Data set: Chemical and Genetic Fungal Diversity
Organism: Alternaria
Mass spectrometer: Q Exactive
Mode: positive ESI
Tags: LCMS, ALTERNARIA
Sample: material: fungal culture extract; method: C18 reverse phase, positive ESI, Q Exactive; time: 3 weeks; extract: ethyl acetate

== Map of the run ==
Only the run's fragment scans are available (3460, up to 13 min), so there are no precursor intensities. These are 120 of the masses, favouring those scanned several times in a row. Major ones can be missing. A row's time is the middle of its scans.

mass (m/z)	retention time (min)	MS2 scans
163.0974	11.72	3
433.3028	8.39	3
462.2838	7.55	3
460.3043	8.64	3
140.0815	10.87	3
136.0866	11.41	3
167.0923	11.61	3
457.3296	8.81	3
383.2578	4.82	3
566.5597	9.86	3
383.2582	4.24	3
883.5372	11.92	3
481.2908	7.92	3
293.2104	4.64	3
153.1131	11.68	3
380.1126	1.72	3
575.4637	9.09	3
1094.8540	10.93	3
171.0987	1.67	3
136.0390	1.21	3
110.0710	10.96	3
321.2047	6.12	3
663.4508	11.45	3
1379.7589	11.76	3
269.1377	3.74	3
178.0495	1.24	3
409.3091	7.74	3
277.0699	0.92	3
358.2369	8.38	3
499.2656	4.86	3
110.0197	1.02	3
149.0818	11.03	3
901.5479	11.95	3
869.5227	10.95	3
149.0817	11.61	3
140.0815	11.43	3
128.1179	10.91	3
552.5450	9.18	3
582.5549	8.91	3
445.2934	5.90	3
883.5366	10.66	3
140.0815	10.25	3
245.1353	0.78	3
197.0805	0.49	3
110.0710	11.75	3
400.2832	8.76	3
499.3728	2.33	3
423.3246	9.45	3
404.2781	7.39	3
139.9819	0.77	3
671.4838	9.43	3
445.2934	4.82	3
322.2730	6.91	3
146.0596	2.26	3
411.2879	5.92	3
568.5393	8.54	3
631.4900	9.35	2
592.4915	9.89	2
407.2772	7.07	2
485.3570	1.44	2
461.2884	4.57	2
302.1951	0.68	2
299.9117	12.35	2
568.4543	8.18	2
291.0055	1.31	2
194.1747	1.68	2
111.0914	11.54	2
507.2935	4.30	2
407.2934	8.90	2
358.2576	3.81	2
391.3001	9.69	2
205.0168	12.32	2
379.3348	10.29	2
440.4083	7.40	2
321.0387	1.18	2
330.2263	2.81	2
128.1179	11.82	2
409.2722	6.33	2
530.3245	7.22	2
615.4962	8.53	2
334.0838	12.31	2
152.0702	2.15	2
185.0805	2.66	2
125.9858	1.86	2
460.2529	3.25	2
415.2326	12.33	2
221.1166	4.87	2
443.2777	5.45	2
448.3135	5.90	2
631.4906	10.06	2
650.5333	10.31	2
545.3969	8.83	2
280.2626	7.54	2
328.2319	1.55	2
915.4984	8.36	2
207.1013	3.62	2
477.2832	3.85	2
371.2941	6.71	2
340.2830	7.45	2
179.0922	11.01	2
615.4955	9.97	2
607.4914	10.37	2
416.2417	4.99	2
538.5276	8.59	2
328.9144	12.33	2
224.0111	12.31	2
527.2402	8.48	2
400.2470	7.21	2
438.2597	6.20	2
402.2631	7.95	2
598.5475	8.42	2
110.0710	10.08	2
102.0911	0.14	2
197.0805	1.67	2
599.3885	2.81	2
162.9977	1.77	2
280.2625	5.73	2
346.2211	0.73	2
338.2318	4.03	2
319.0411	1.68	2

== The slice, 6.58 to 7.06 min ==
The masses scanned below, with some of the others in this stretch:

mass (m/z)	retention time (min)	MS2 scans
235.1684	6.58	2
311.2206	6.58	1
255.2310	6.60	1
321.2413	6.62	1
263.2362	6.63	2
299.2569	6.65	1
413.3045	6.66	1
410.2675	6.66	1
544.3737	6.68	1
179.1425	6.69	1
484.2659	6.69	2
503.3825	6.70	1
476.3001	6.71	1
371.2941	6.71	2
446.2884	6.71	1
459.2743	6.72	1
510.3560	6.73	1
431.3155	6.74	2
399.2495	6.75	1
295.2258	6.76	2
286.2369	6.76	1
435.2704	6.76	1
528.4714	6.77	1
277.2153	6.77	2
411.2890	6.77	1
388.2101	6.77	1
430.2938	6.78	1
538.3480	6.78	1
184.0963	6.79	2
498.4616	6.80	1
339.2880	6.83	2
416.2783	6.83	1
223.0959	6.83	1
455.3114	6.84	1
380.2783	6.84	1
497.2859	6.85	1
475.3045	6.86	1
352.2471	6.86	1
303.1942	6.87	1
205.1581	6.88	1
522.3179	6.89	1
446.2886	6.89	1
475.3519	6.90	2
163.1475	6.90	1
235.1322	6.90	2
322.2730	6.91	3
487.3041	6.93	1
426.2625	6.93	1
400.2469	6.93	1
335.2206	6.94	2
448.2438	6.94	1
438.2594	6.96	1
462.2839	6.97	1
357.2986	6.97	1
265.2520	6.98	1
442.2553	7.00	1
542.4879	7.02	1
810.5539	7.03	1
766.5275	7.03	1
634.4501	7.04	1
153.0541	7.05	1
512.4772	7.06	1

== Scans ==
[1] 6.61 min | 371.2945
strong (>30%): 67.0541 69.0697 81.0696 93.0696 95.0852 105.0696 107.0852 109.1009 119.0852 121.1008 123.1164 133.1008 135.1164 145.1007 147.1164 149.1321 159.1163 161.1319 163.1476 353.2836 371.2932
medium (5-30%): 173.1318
Composition C25H39O2+; not identified further. Estimated probability 1.00.
Peak formulas, by exact mass:
  m/z 67.0541 C5H7+
  m/z 69.0697 C5H9+
  m/z 81.0696 C6H9+
  m/z 93.0696 C7H9+
  m/z 95.0852 C7H11+
  m/z 105.0696 C8H9+
  m/z 107.0852 C8H11+
  m/z 109.1009 C8H13+
  m/z 119.0852 C9H11+
  m/z 123.1164 C9H15+
  m/z 133.1008 C10H13+
  m/z 135.1164 C10H15+
  m/z 145.1007 C11H13+
  m/z 147.1164 C11H15+
  m/z 149.1321 C11H17+
  m/z 159.1163 C12H15+
  m/z 161.1319 C12H17+
  m/z 163.1476 C12H19+
  m/z 173.1318 C13H17+ loss of C12H22O2
  m/z 353.2836 C25H37O+ loss of H2O
  m/z 371.2932 C25H39O2+ (precursor)

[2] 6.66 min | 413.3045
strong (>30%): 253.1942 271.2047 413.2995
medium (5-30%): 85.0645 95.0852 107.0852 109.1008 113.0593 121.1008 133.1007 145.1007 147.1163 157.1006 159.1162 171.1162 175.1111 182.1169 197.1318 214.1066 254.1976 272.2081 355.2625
Composition C27H41O3+; not identified further. Estimated probability 0.99. Class: Steroids and steroid derivatives.
Peak formulas, by exact mass:
  m/z 85.0645 C5H9O+
  m/z 95.0852 C7H11+
  m/z 107.0852 C8H11+
  m/z 109.1008 C8H13+
  m/z 113.0593 C6H9O2+
  m/z 133.1007 C10H13+
  m/z 145.1007 C11H13+
  m/z 147.1163 C11H15+
  m/z 157.1006 C12H13+
  m/z 159.1162 C12H15+
  m/z 171.1162 C13H15+
  m/z 175.1111 C12H15O+
  m/z 197.1318 C15H17+
  m/z 253.1942 C19H25+ loss of C8H16O3
  m/z 271.2047 C19H27O+ loss of C8H14O2
  m/z 355.2625 C24H35O2+ loss of C3H6O
  m/z 413.2995 C27H41O3+ (precursor)

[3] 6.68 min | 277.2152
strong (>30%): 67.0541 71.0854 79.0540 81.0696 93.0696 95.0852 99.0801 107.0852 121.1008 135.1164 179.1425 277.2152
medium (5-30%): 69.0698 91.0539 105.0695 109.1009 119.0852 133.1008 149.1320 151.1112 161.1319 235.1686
Composition C18H29O2+; not identified further. Possibly formed in the source. Estimated probability 1.00.
Peak formulas, by exact mass:
  m/z 67.0541 C5H7+
  m/z 69.0698 C5H9+
  m/z 71.0854 C5H11+
  m/z 79.0540 C6H7+ loss of C12H22O2
  m/z 81.0696 C6H9+ loss of C12H20O2
  m/z 91.0539 C7H7+ loss of C11H22O2
  m/z 93.0696 C7H9+ loss of C11H20O2
  m/z 95.0852 C7H11+ loss of C11H18O2
  m/z 99.0801 C6H11O+ loss of C12H18O
  m/z 105.0695 C8H9+ loss of C10H20O2
  m/z 107.0852 C8H11+ loss of C10H18O2
  m/z 109.1009 C8H13+ loss of C10H16O2
  m/z 119.0852 C9H11+ loss of C9H18O2
  m/z 133.1008 C10H13+ loss of C8H16O2
  m/z 135.1164 C10H15+ loss of C8H14O2
  m/z 149.1320 C11H17+ loss of C7H12O2
  m/z 151.1112 C10H15O+ loss of C8H14O
  m/z 161.1319 C12H17+ loss of C6H12O2
  m/z 179.1425 C12H19O+ loss of C6H10O
  m/z 235.1686 C15H23O2+ loss of C3H6
  m/z 277.2152 C18H29O2+ (precursor)

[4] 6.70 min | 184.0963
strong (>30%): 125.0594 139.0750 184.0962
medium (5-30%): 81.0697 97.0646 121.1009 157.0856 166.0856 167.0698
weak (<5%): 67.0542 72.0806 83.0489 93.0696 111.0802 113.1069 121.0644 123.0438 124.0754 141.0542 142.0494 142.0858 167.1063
Ion C9H14NO3+, likely [M+H]+ of C9H13NO3; structure open. Estimated probability 0.93.
Structure candidates for C9H13NO3 [M+H]+, most likely first:
  3-Aipta, CC(=O)C1=C(O)C(C(C)C)NC1=O, p=0.20
  other, p=0.80
Peak formulas, by exact mass:
  m/z 67.0542 C5H7+ loss of C4H7NO3
  m/z 72.0806 C4H10N+ loss of C5H4O3
  m/z 81.0697 C6H9+ loss of C3H5NO3
  m/z 83.0489 C5H7O+ loss of C4H7NO2
  m/z 93.0696 C7H9+ loss of C2H5NO3
  m/z 97.0646 C6H9O+ loss of C3H5NO2
  m/z 111.0802 C7H11O+ loss of C2H3NO2
  m/z 121.0644 C8H9O+ loss of CH5NO2
  m/z 123.0438 C7H7O2+ loss of C2H7NO
  m/z 124.0754 C7H10NO+ loss of C2H4O2
  m/z 125.0594 C7H9O2+ loss of C2H5NO
  m/z 139.0750 C8H11O2+ loss of CH3NO
  m/z 141.0542 C7H9O3+ loss of C2H5N
  m/z 142.0494 C6H8NO3+ loss of C3H6
  m/z 142.0858 C7H12NO2+ loss of C2H2O
  m/z 157.0856 C8H13O3+ loss of HCN
  m/z 166.0856 C9H12NO2+ loss of H2O
  m/z 167.0698 C9H11O3+ loss of NH3
  m/z 184.0962 C9H14NO3+ (precursor)

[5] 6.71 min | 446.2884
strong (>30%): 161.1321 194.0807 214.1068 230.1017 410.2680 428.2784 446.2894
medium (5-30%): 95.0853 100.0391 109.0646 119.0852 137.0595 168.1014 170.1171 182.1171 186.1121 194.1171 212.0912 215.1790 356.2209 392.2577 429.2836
Ion C26H40NO5+, likely [M+H]+ of C26H39NO5; structure open. Estimated probability 0.93.
Peak formulas, by exact mass:
  m/z 95.0853 C7H11+
  m/z 100.0391 C4H6NO2+
  m/z 109.0646 C7H9O+
  m/z 119.0852 C9H11+
  m/z 137.0595 C8H9O2+
  m/z 161.1321 C12H17+
  m/z 168.1014 C9H14NO2+
  m/z 170.1171 C9H16NO2+
  m/z 182.1171 C10H16NO2+
  m/z 186.1121 C9H16NO3+
  m/z 194.0807 C10H12NO3+
  m/z 194.1171 C11H16NO2+
  m/z 212.0912 C10H14NO4+
  m/z 214.1068 C10H16NO4+
  m/z 215.1790 C16H23+
  m/z 230.1017 C10H16NO5+
  m/z 356.2209 C22H30NO3+ loss of C4H10O2
  m/z 392.2577 C26H34NO2+ loss of 3 H2O
  m/z 410.2680 C26H36NO3+ loss of 2 H2O
  m/z 428.2784 C26H38NO4+ loss of H2O
  m/z 446.2894 C26H40NO5+ (precursor)

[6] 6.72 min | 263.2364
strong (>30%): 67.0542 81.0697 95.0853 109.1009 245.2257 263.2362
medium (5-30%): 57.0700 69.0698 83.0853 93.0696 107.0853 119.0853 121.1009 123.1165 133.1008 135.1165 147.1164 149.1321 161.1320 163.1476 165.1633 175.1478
Composition C18H31O+; not identified further. Estimated probability 1.00. Class: Fatty Acyls.
Peak formulas, by exact mass:
  m/z 57.0700 C4H9+
  m/z 67.0542 C5H7+ loss of C13H24O
  m/z 69.0698 C5H9+ loss of C13H22O
  m/z 81.0697 C6H9+ loss of C12H22O
  m/z 83.0853 C6H11+ loss of C12H20O
  m/z 93.0696 C7H9+ loss of C11H22O
  m/z 95.0853 C7H11+ loss of C11H20O
  m/z 107.0853 C8H11+ loss of C10H20O
  m/z 109.1009 C8H13+ loss of C10H18O
  m/z 119.0853 C9H11+ loss of C9H20O
  m/z 123.1165 C9H15+ loss of C9H16O
  m/z 133.1008 C10H13+ loss of C8H18O
  m/z 135.1165 C10H15+ loss of C8H16O
  m/z 147.1164 C11H15+ loss of C7H16O
  m/z 149.1321 C11H17+ loss of C7H14O
  m/z 161.1320 C12H17+ loss of C6H14O
  m/z 163.1476 C12H19+ loss of C6H12O
  m/z 165.1633 C12H21+ loss of C6H10O
  m/z 175.1478 C13H19+ loss of C5H12O
  m/z 245.2257 C18H29+ loss of H2O
  m/z 263.2362 C18H31O+ (precursor)

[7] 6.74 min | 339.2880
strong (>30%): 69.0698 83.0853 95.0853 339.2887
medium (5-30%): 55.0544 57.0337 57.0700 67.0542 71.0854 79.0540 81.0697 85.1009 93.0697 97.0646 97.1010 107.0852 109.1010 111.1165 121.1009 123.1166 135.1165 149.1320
Composition C21H39O3+; not identified further. Estimated probability 1.00. Class: Glycerolipids.
Peak formulas, by exact mass:
  m/z 55.0544 C4H7+
  m/z 57.0337 C3H5O+
  m/z 57.0700 C4H9+
  m/z 67.0542 C5H7+
  m/z 69.0698 C5H9+
  m/z 71.0854 C5H11+
  m/z 79.0540 C6H7+
  m/z 81.0697 C6H9+
  m/z 83.0853 C6H11+
  m/z 85.1009 C6H13+
  m/z 93.0697 C7H9+
  m/z 95.0853 C7H11+
  m/z 97.0646 C6H9O+
  m/z 97.1010 C7H13+
  m/z 107.0852 C8H11+
  m/z 109.1010 C8H13+
  m/z 111.1165 C8H15+
  m/z 123.1166 C9H15+
  m/z 135.1165 C10H15+
  m/z 149.1320 C11H17+ loss of C10H22O3
  m/z 339.2887 C21H39O3+ (precursor)

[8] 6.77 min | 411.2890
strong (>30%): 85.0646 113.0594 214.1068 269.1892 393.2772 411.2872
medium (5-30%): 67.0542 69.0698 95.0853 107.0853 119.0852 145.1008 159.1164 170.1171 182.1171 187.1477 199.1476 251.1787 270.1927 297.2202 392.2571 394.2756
Composition C27H39O3+; not identified further. Estimated probability 1.00.
Peak formulas, by exact mass:
  m/z 67.0542 C5H7+
  m/z 69.0698 C5H9+
  m/z 85.0646 C5H9O+
  m/z 95.0853 C7H11+
  m/z 107.0853 C8H11+
  m/z 113.0594 C6H9O2+
  m/z 119.0852 C9H11+
  m/z 145.1008 C11H13+
  m/z 159.1164 C12H15+
  m/z 187.1477 C14H19+
  m/z 199.1476 C15H19+
  m/z 251.1787 C19H23+ loss of C8H16O3
  m/z 269.1892 C19H25O+ loss of C8H14O2
  m/z 297.2202 C21H29O+ loss of C6H10O2
  m/z 393.2772 C27H37O2+ loss of H2O
  m/z 411.2872 C27H39O3+ (precursor)

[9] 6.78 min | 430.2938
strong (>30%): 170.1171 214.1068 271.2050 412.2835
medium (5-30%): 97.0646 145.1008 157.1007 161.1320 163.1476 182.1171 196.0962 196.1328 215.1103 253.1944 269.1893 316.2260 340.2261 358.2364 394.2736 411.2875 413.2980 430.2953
C26H39NO4, [M+H]+: CCC(C)c1c(O)c(C(=O)C2C3C(C)CC(C)CC3C=CC2C2(C)OC2C)c(O)n1C or an isomer (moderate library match).
Peak formulas, by exact mass:
  m/z 97.0646 C6H9O+
  m/z 145.1008 C11H13+
  m/z 161.1320 C12H17+
  m/z 163.1476 C12H19+
  m/z 170.1171 C9H16NO2+
  m/z 182.1171 C10H16NO2+
  m/z 196.0962 C10H14NO3+
  m/z 196.1328 C11H18NO2+
  m/z 214.1068 C10H16NO4+
  m/z 316.2260 C20H30NO2+ loss of C6H10O2
  m/z 340.2261 C22H30NO2+ loss of C4H10O2
  m/z 358.2364 C22H32NO3+ loss of C4H8O
  m/z 394.2736 C26H36NO2+ loss of 2 H2O
  m/z 412.2835 C26H38NO3+ loss of H2O
  m/z 430.2953 C26H40NO4+ (precursor)

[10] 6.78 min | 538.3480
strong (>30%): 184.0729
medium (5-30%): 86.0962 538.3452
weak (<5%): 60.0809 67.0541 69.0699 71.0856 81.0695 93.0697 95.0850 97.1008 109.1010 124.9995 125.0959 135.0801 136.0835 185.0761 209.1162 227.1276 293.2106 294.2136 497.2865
Ion formula probably C26H53NO8P+. The call may need more than this one scan. Estimated probability 0.56.
Peak formulas, by exact mass:
  m/z 86.0962 C5H12N+
  m/z 184.0729 C5H15NO4P+
  m/z 538.3452 C26H53NO8P+ (precursor)

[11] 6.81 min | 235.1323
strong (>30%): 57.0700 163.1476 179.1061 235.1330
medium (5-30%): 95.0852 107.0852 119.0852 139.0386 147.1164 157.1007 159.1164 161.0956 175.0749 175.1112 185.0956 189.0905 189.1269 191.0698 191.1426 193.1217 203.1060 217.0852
Composition C14H19O3+; not identified further. Estimated probability 0.99.
Peak formulas, by exact mass:
  m/z 57.0700 C4H9+ loss of C10H10O3
  m/z 95.0852 C7H11+ loss of C7H8O3
  m/z 107.0852 C8H11+ loss of C6H8O3
  m/z 119.0852 C9H11+ loss of C5H8O3
  m/z 139.0386 C7H7O3+ loss of C7H12
  m/z 147.1164 C11H15+ loss of C3H4O3
  m/z 157.1007 C12H13+ loss of C2H6O3
  m/z 159.1164 C12H15+ loss of C2H4O3
  m/z 161.0956 C11H13O+ loss of C3H6O2
  m/z 163.1476 C12H19+ loss of C2O3
  m/z 175.0749 C11H11O2+ loss of C3H8O
  m/z 175.1112 C12H15O+ loss of C2H4O2
  m/z 179.1061 C11H15O2+ loss of C3H4O
  m/z 185.0956 C13H13O+
  m/z 189.0905 C12H13O2+ loss of C2H6O
  m/z 189.1269 C13H17O+ loss of CH2O2
  m/z 191.0698 C11H11O3+ loss of C3H8
  m/z 191.1426 C13H19O+ loss of CO2
  m/z 193.1217 C12H17O2+ loss of C2H2O
  m/z 203.1060 C13H15O2+ loss of CH4O
  m/z 235.1330 C14H19O3+ (precursor)

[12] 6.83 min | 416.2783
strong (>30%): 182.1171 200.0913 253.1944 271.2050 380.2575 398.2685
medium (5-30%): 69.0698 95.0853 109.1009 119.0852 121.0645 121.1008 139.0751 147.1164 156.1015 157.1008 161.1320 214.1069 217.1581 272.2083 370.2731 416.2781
Ion C25H38NO4+, likely [M+H]+ of C25H37NO4; structure open. Estimated probability 0.94.
Structure candidates for C25H37NO4 [M+H]+, most likely first:
  CC1CC(C)C2C(C=CC(C3(C)OC3C)C2C(=O)C2=C(O)C(C(C)C)N(C)C2=O)C1, p=0.20
  other, p=0.80
Peak formulas, by exact mass:
  m/z 69.0698 C5H9+
  m/z 95.0853 C7H11+
  m/z 109.1009 C8H13+
  m/z 119.0852 C9H11+
  m/z 121.0645 C8H9O+
  m/z 139.0751 C8H11O2+
  m/z 147.1164 C11H15+
  m/z 156.1015 C8H14NO2+
  m/z 157.1008 C12H13+
  m/z 161.1320 C12H17+
  m/z 182.1171 C10H16NO2+
  m/z 200.0913 C9H14NO4+
  m/z 214.1069 C10H16NO4+
  m/z 217.1581 C15H21O+ loss of C10H17NO3
  m/z 253.1944 C19H25+ loss of C6H13NO4
  m/z 271.2050 C19H27O+ loss of C6H11NO3
  m/z 370.2731 C24H36NO2+ loss of CH2O2
  m/z 380.2575 C25H34NO2+ loss of 2 H2O
  m/z 398.2685 C25H36NO3+ loss of H2O
  m/z 416.2781 C25H38NO4+ (precursor)

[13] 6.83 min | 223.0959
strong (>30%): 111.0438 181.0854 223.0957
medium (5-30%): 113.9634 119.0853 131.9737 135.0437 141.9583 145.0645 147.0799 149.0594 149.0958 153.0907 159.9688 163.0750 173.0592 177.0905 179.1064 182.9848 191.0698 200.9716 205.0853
Ion C12H15O4+, likely [M+H]+ of C12H14O4; structure open. Estimated probability 0.89.
Peak formulas, by exact mass:
  m/z 111.0438 C6H7O2+ loss of C6H8O2
  m/z 119.0853 C9H11+ loss of C3H4O4
  m/z 135.0437 C8H7O2+ loss of C4H8O2
  m/z 145.0645 C10H9O+ loss of C2H6O3
  m/z 147.0799 C10H11O+ loss of C2H4O3
  m/z 149.0594 C9H9O2+ loss of C3H6O2
  m/z 149.0958 C10H13O+ loss of C2H2O3
  m/z 153.0907 C9H13O2+ loss of C3H2O2
  m/z 163.0750 C10H11O2+ loss of C2H4O2
  m/z 173.0592 C11H9O2+
  m/z 177.0905 C11H13O2+ loss of CH2O2
  m/z 179.1064 C11H15O2+ loss of CO2
  m/z 181.0854 C10H13O3+ loss of C2H2O
  m/z 191.0698 C11H11O3+ loss of CH4O
  m/z 205.0853 C12H13O3+ loss of H2O
  m/z 223.0957 C12H15O4+ (precursor)

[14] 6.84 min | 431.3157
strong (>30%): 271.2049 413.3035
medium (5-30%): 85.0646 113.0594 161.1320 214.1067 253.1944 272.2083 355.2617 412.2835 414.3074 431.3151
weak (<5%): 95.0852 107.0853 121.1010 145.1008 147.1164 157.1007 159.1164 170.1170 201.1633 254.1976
Ion C27H43O4+, likely [M+H]+ of C27H42O4; structure open. Estimated probability 0.97. Class: Steroids and steroid derivatives.
Peak formulas, by exact mass:
  m/z 85.0646 C5H9O+
  m/z 113.0594 C6H9O2+
  m/z 161.1320 C12H17+
  m/z 253.1944 C19H25+ loss of C8H18O4
  m/z 271.2049 C19H27O+ loss of C8H16O3
  m/z 355.2617 C24H35O2+ loss of C3H8O2
  m/z 413.3035 C27H41O3+ loss of H2O
  m/z 431.3151 C27H43O4+ (precursor)

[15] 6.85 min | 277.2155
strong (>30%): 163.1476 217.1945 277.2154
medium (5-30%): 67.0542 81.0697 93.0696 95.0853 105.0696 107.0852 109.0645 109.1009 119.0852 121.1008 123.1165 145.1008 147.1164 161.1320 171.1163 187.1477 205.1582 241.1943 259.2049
Composition C18H29O2+; not identified further. Estimated probability 1.00.
Peak formulas, by exact mass:
  m/z 67.0542 C5H7+
  m/z 81.0697 C6H9+ loss of C12H20O2
  m/z 93.0696 C7H9+ loss of C11H20O2
  m/z 95.0853 C7H11+ loss of C11H18O2
  m/z 105.0696 C8H9+ loss of C10H20O2
  m/z 107.0852 C8H11+ loss of C10H18O2
  m/z 109.0645 C7H9O+ loss of C11H20O
  m/z 109.1009 C8H13+ loss of C10H16O2
  m/z 119.0852 C9H11+ loss of C9H18O2
  m/z 123.1165 C9H15+ loss of C9H14O2
  m/z 145.1008 C11H13+ loss of C7H16O2
  m/z 147.1164 C11H15+ loss of C7H14O2
  m/z 161.1320 C12H17+ loss of C6H12O2
  m/z 163.1476 C12H19+ loss of C6H10O2
  m/z 187.1477 C14H19+ loss of C4H10O2
  m/z 205.1582 C14H21O+ loss of C4H8O
  m/z 217.1945 C16H25+ loss of C2H4O2
  m/z 241.1943 C18H25+ loss of 2 H2O
  m/z 259.2049 C18H27O+ loss of H2O
  m/z 277.2154 C18H29O2+ (precursor)

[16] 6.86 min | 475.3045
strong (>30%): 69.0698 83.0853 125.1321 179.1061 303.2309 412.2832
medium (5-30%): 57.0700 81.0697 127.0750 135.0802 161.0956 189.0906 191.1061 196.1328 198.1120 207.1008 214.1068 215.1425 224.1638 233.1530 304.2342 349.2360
Composition C28H43O6+; not identified further. Estimated probability 0.94.
Peak formulas, by exact mass:
  m/z 57.0700 C4H9+
  m/z 69.0698 C5H9+
  m/z 81.0697 C6H9+
  m/z 83.0853 C6H11+
  m/z 125.1321 C9H17+
  m/z 127.0750 C7H11O2+
  m/z 135.0802 C9H11O+
  m/z 161.0956 C11H13O+
  m/z 179.1061 C11H15O2+
  m/z 189.0906 C12H13O2+
  m/z 191.1061 C12H15O2+
  m/z 207.1008 C12H15O3+
  m/z 215.1425 C15H19O+
  m/z 233.1530 C15H21O2+
  m/z 303.2309 C20H31O2+ loss of C8H12O4
  m/z 349.2360 C21H33O4+ loss of C7H10O2

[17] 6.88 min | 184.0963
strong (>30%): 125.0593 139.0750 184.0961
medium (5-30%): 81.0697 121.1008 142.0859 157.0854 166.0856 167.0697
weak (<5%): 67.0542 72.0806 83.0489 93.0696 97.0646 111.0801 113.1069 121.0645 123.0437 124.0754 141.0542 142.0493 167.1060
Ion C9H14NO3+, likely [M+H]+ of C9H13NO3; structure open. Estimated probability 0.91.
Structure candidates for C9H13NO3 [M+H]+, most likely first:
  3-Aipta, CC(=O)C1=C(O)C(C(C)C)NC1=O, p=0.15
  other, p=0.85
Peak formulas, by exact mass:
  m/z 67.0542 C5H7+ loss of C4H7NO3
  m/z 72.0806 C4H10N+ loss of C5H4O3
  m/z 81.0697 C6H9+ loss of C3H5NO3
  m/z 83.0489 C5H7O+ loss of C4H7NO2
  m/z 93.0696 C7H9+ loss of C2H5NO3
  m/z 97.0646 C6H9O+ loss of C3H5NO2
  m/z 111.0801 C7H11O+ loss of C2H3NO2
  m/z 121.0645 C8H9O+ loss of CH5NO2
  m/z 123.0437 C7H7O2+ loss of C2H7NO
  m/z 124.0754 C7H10NO+ loss of C2H4O2
  m/z 125.0593 C7H9O2+ loss of C2H5NO
  m/z 139.0750 C8H11O2+ loss of CH3NO
  m/z 141.0542 C7H9O3+ loss of C2H5N
  m/z 142.0493 C6H8NO3+ loss of C3H6
  m/z 142.0859 C7H12NO2+ loss of C2H2O
  m/z 157.0854 C8H13O3+ loss of HCN
  m/z 166.0856 C9H12NO2+ loss of H2O
  m/z 167.0697 C9H11O3+ loss of NH3
  m/z 184.0961 C9H14NO3+ (precursor)

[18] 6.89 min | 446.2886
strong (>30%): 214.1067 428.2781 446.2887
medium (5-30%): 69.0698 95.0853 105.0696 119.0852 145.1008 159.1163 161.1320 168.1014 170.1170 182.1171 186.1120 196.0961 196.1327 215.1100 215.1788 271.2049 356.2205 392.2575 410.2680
Ion C26H40NO5+, likely [M+H]+ of C26H39NO5; structure open. Estimated probability 0.94.
Peak formulas, by exact mass:
  m/z 69.0698 C5H9+
  m/z 95.0853 C7H11+
  m/z 105.0696 C8H9+
  m/z 119.0852 C9H11+
  m/z 145.1008 C11H13+
  m/z 159.1163 C12H15+
  m/z 161.1320 C12H17+
  m/z 168.1014 C9H14NO2+
  m/z 170.1170 C9H16NO2+
  m/z 182.1171 C10H16NO2+
  m/z 186.1120 C9H16NO3+
  m/z 196.0961 C10H14NO3+
  m/z 196.1327 C11H18NO2+
  m/z 214.1067 C10H16NO4+
  m/z 215.1788 C16H23+
  m/z 271.2049 C19H27O+ loss of C7H13NO4
  m/z 356.2205 C22H30NO3+ loss of C4H10O2
  m/z 392.2575 C26H34NO2+ loss of 3 H2O
  m/z 410.2680 C26H36NO3+ loss of 2 H2O
  m/z 428.2781 C26H38NO4+ loss of H2O
  m/z 446.2887 C26H40NO5+ (precursor)

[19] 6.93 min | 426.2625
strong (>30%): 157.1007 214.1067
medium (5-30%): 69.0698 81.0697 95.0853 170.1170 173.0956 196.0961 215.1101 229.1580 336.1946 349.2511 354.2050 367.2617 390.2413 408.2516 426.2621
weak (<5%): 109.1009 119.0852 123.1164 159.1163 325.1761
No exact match. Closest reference: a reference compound, CCC(C)c1c(O)c(C(=O)C2C3C(C)CC(C)CC3C=CC2C2(C)OC2C)c(O)n1C ([M+H]+ 430.2952), shifted by -4.0313 (-H4). Formula C26H35NO4, [M+H]+. Treat the relationship as a lead only.
Peak formulas, by exact mass:
  m/z 69.0698 C5H9+
  m/z 81.0697 C6H9+
  m/z 95.0853 C7H11+
  m/z 109.1009 C8H13+
  m/z 119.0852 C9H11+
  m/z 157.1007 C12H13+
  m/z 159.1163 C12H15+
  m/z 170.1170 C9H16NO2+
  m/z 196.0961 C10H14NO3+
  m/z 214.1067 C10H16NO4+
  m/z 336.1946 C22H26NO2+ loss of C4H10O2
  m/z 354.2050 C22H28NO3+ loss of C4H8O
  m/z 390.2413 C26H32NO2+ loss of 2 H2O
  m/z 408.2516 C26H34NO3+ loss of H2O
  m/z 426.2621 C26H36NO4+ (precursor)

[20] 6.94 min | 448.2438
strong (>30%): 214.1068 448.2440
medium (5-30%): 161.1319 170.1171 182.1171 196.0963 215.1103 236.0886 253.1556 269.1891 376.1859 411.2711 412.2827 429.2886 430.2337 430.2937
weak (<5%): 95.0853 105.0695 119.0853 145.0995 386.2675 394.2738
Comes out with scan 19, and together they fit one molecule, C26H35NO4, as [M+H]+ there and [M+Na]+ here. So this ion is probably C26H35NNaO4+.
Peak formulas, by exact mass:
  m/z 95.0853 C7H11+
  m/z 105.0695 C8H9+
  m/z 119.0853 C9H11+
  m/z 161.1319 C12H17+
  m/z 170.1171 C9H16NO2+
  m/z 182.1171 C10H16NO2+
  m/z 196.0963 C10H14NO3+
  m/z 214.1068 C10H16NO4+
  m/z 236.0886 C10H15NNaO4+
  m/z 253.1556 C16H22NaO+ loss of C10H13NO3
  m/z 269.1891 C19H25O+ loss of C7H10NNaO3
  m/z 376.1859 C22H27NNaO3+ loss of C4H8O
  m/z 430.2337 C26H33NNaO3+ loss of H2O
  m/z 448.2440 C26H35NNaO4+ (precursor)

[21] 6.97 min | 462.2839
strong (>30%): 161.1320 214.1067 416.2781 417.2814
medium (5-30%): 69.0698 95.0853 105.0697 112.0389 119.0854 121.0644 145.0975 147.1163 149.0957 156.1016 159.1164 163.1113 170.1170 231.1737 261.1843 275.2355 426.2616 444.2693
Ion C26H40NO6+, likely [M+H]+ of C26H39NO6; structure open. Estimated probability 0.91.
Peak formulas, by exact mass:
  m/z 69.0698 C5H9+
  m/z 95.0853 C7H11+
  m/z 105.0697 C8H9+
  m/z 112.0389 C5H6NO2+
  m/z 119.0854 C9H11+
  m/z 121.0644 C8H9O+
  m/z 147.1163 C11H15+
  m/z 149.0957 C10H13O+
  m/z 156.1016 C8H14NO2+
  m/z 159.1164 C12H15+
  m/z 161.1320 C12H17+
  m/z 163.1113 C11H15O+
  m/z 170.1170 C9H16NO2+
  m/z 214.1067 C10H16NO4+
  m/z 231.1737 C16H23O+
  m/z 261.1843 C17H25O2+
  m/z 275.2355 C19H31O+ loss of C7H9NO5
  m/z 416.2781 C25H38NO4+ loss of CH2O2
  m/z 426.2616 C26H36NO4+ loss of 2 H2O

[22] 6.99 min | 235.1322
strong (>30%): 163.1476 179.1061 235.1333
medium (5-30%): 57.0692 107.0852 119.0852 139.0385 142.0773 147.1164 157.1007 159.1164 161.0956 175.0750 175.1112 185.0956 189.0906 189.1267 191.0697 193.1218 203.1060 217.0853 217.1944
Composition C14H19O3+; not identified further. Estimated probability 0.99.
Peak formulas, by exact mass:
  m/z 57.0692 C4H9+ loss of C10H10O3
  m/z 107.0852 C8H11+ loss of C6H8O3
  m/z 119.0852 C9H11+ loss of C5H8O3
  m/z 139.0385 C7H7O3+ loss of C7H12
  m/z 142.0773 C11H10+•
  m/z 147.1164 C11H15+ loss of C3H4O3
  m/z 157.1007 C12H13+ loss of C2H6O3
  m/z 159.1164 C12H15+ loss of C2H4O3
  m/z 161.0956 C11H13O+ loss of C3H6O2
  m/z 163.1476 C12H19+ loss of C2O3
  m/z 175.0750 C11H11O2+ loss of C3H8O
  m/z 175.1112 C12H15O+ loss of C2H4O2
  m/z 179.1061 C11H15O2+ loss of C3H4O
  m/z 185.0956 C13H13O+
  m/z 189.0906 C12H13O2+ loss of C2H6O
  m/z 189.1267 C13H17O+ loss of CH2O2
  m/z 191.0697 C11H11O3+ loss of C3H8
  m/z 193.1218 C12H17O2+ loss of C2H2O
  m/z 203.1060 C13H15O2+ loss of CH4O
  m/z 235.1333 C14H19O3+ (precursor)

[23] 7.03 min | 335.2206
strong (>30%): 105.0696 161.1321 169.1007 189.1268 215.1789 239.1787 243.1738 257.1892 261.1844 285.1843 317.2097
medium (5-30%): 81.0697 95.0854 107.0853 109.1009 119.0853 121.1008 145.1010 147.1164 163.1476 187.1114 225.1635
Ion C20H31O4+, likely [M+H]+ of C20H30O4; structure open. Estimated probability 0.81.
Peak formulas, by exact mass:
  m/z 81.0697 C6H9+
  m/z 95.0854 C7H11+
  m/z 105.0696 C8H9+
  m/z 107.0853 C8H11+
  m/z 109.1009 C8H13+
  m/z 119.0853 C9H11+
  m/z 145.1010 C11H13+ loss of C9H18O4
  m/z 147.1164 C11H15+ loss of C9H16O4
  m/z 161.1321 C12H17+ loss of C8H14O4
  m/z 163.1476 C12H19+ loss of C8H12O4
  m/z 169.1007 C13H13+
  m/z 187.1114 C13H15O+ loss of C7H16O3
  m/z 189.1268 C13H17O+ loss of C7H14O3
  m/z 215.1789 C16H23+ loss of C4H8O4
  m/z 225.1635 C17H21+
  m/z 239.1787 C18H23+
  m/z 243.1738 C17H23O+ loss of C3H8O3
  m/z 257.1892 C18H25O+ loss of C2H6O3
  m/z 261.1844 C17H25O2+ loss of C3H6O2
  m/z 285.1843 C19H25O2+
  m/z 317.2097 C20H29O3+ loss of H2O

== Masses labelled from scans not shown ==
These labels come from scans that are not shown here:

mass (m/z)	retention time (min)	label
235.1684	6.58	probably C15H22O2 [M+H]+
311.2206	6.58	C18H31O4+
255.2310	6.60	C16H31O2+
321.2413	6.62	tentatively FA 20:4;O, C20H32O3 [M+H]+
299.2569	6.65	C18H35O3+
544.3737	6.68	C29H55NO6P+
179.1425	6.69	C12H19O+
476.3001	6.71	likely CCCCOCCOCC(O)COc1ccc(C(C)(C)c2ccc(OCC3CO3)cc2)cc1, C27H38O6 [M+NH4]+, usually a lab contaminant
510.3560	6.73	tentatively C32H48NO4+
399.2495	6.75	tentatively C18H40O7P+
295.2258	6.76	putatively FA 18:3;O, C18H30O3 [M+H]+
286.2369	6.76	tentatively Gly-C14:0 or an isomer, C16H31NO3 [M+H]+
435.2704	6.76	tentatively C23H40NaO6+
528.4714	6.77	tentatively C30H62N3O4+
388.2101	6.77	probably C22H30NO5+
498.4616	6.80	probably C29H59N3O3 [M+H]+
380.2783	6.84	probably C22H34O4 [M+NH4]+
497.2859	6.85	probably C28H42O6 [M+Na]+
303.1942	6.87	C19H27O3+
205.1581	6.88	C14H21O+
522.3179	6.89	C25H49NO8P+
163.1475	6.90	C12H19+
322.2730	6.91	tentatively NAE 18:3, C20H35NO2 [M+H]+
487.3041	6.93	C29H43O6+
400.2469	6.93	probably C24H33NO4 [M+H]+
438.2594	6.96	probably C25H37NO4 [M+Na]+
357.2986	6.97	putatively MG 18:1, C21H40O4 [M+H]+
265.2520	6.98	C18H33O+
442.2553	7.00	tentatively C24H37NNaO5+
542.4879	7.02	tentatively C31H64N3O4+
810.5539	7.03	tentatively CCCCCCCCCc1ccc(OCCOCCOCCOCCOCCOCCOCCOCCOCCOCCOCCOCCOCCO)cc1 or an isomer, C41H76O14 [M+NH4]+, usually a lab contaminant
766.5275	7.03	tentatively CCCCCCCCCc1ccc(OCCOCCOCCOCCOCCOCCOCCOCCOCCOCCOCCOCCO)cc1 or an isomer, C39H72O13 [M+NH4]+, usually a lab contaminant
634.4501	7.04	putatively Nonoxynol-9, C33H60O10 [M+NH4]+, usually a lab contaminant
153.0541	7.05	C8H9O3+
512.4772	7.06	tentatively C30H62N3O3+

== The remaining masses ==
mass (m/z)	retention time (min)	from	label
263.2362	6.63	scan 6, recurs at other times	C18H31O+ (perhaps background, or a peak's tail)
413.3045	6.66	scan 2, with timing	probably [M+H-H2O]+ of the molecule that gives 431.3155 (C27H42O4)
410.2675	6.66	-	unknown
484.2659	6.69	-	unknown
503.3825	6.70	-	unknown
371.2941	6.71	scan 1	C25H39O2+
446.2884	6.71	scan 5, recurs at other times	probably C26H39NO5 [M+H]+ (perhaps background, or a peak's tail)
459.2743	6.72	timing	probably [M+H]+ of the molecule that gives 476.3001 (C27H38O6), usually a lab contaminant
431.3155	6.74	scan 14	probably C27H42O4 [M+H]+
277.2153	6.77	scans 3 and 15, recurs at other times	C18H29O2+ (perhaps background, or a peak's tail)
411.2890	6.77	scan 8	C27H39O3+
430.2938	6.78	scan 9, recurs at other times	tentatively CCC(C)c1c(O)c(C(=O)C2C3C(C)CC(C)CC3C=CC2C2(C)OC2C)c(O)n1C or an isomer, C26H39NO4 [M+H]+ (perhaps background, or a peak's tail)
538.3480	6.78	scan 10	tentatively C26H53NO8P+
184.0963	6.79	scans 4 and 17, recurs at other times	probably C9H13NO3 [M+H]+ (perhaps background, or a peak's tail)
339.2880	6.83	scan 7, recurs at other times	C21H39O3+ (perhaps background, or a peak's tail)
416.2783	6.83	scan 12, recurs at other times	probably C25H37NO4 [M+H]+ (perhaps background, or a peak's tail)
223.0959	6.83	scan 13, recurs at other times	probably C12H14O4 [M+H]+ (perhaps background, or a peak's tail)
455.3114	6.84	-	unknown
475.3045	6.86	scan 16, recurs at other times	C28H43O6+ (perhaps background, or a peak's tail)
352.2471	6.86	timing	probably [M+NH4]+ of the molecule that gives 335.2206 (C20H30O4)
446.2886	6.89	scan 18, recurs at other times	probably C26H39NO5 [M+H]+ (perhaps background, or a peak's tail)
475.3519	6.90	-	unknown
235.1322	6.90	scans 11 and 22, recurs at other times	C14H19O3+ (perhaps background, or a peak's tail)
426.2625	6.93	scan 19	probably C26H35NO4 [M+H]+
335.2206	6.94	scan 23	probably C20H30O4 [M+H]+
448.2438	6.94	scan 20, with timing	probably [M+Na]+ of the molecule that gives 426.2625 (C26H35NO4)
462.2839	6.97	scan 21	probably C26H39NO6 [M+H]+

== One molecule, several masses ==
- At 6.71 min, 2 masses probably come from one molecule, likely CCCCOCCOCC(O)COc1ccc(C(C)(C)c2ccc(OCC3CO3)cc2)cc1 (C27H38O6), usually a lab contaminant: 476.3001 [M+NH4]+ and 459.2743 [M+H]+.
- At 6.74 min, 2 masses probably come from one molecule, C27H42O4: 431.3155 [M+H]+ and 413.3045 [M+H-H2O]+.
- At 6.93 min, 2 masses probably come from one molecule, C26H35NO4: 426.2625 [M+H]+ and 448.2438 [M+Na]+.
- At 6.94 min, 2 masses probably come from one molecule, C20H30O4: 335.2206 [M+H]+ and 352.2471 [M+NH4]+.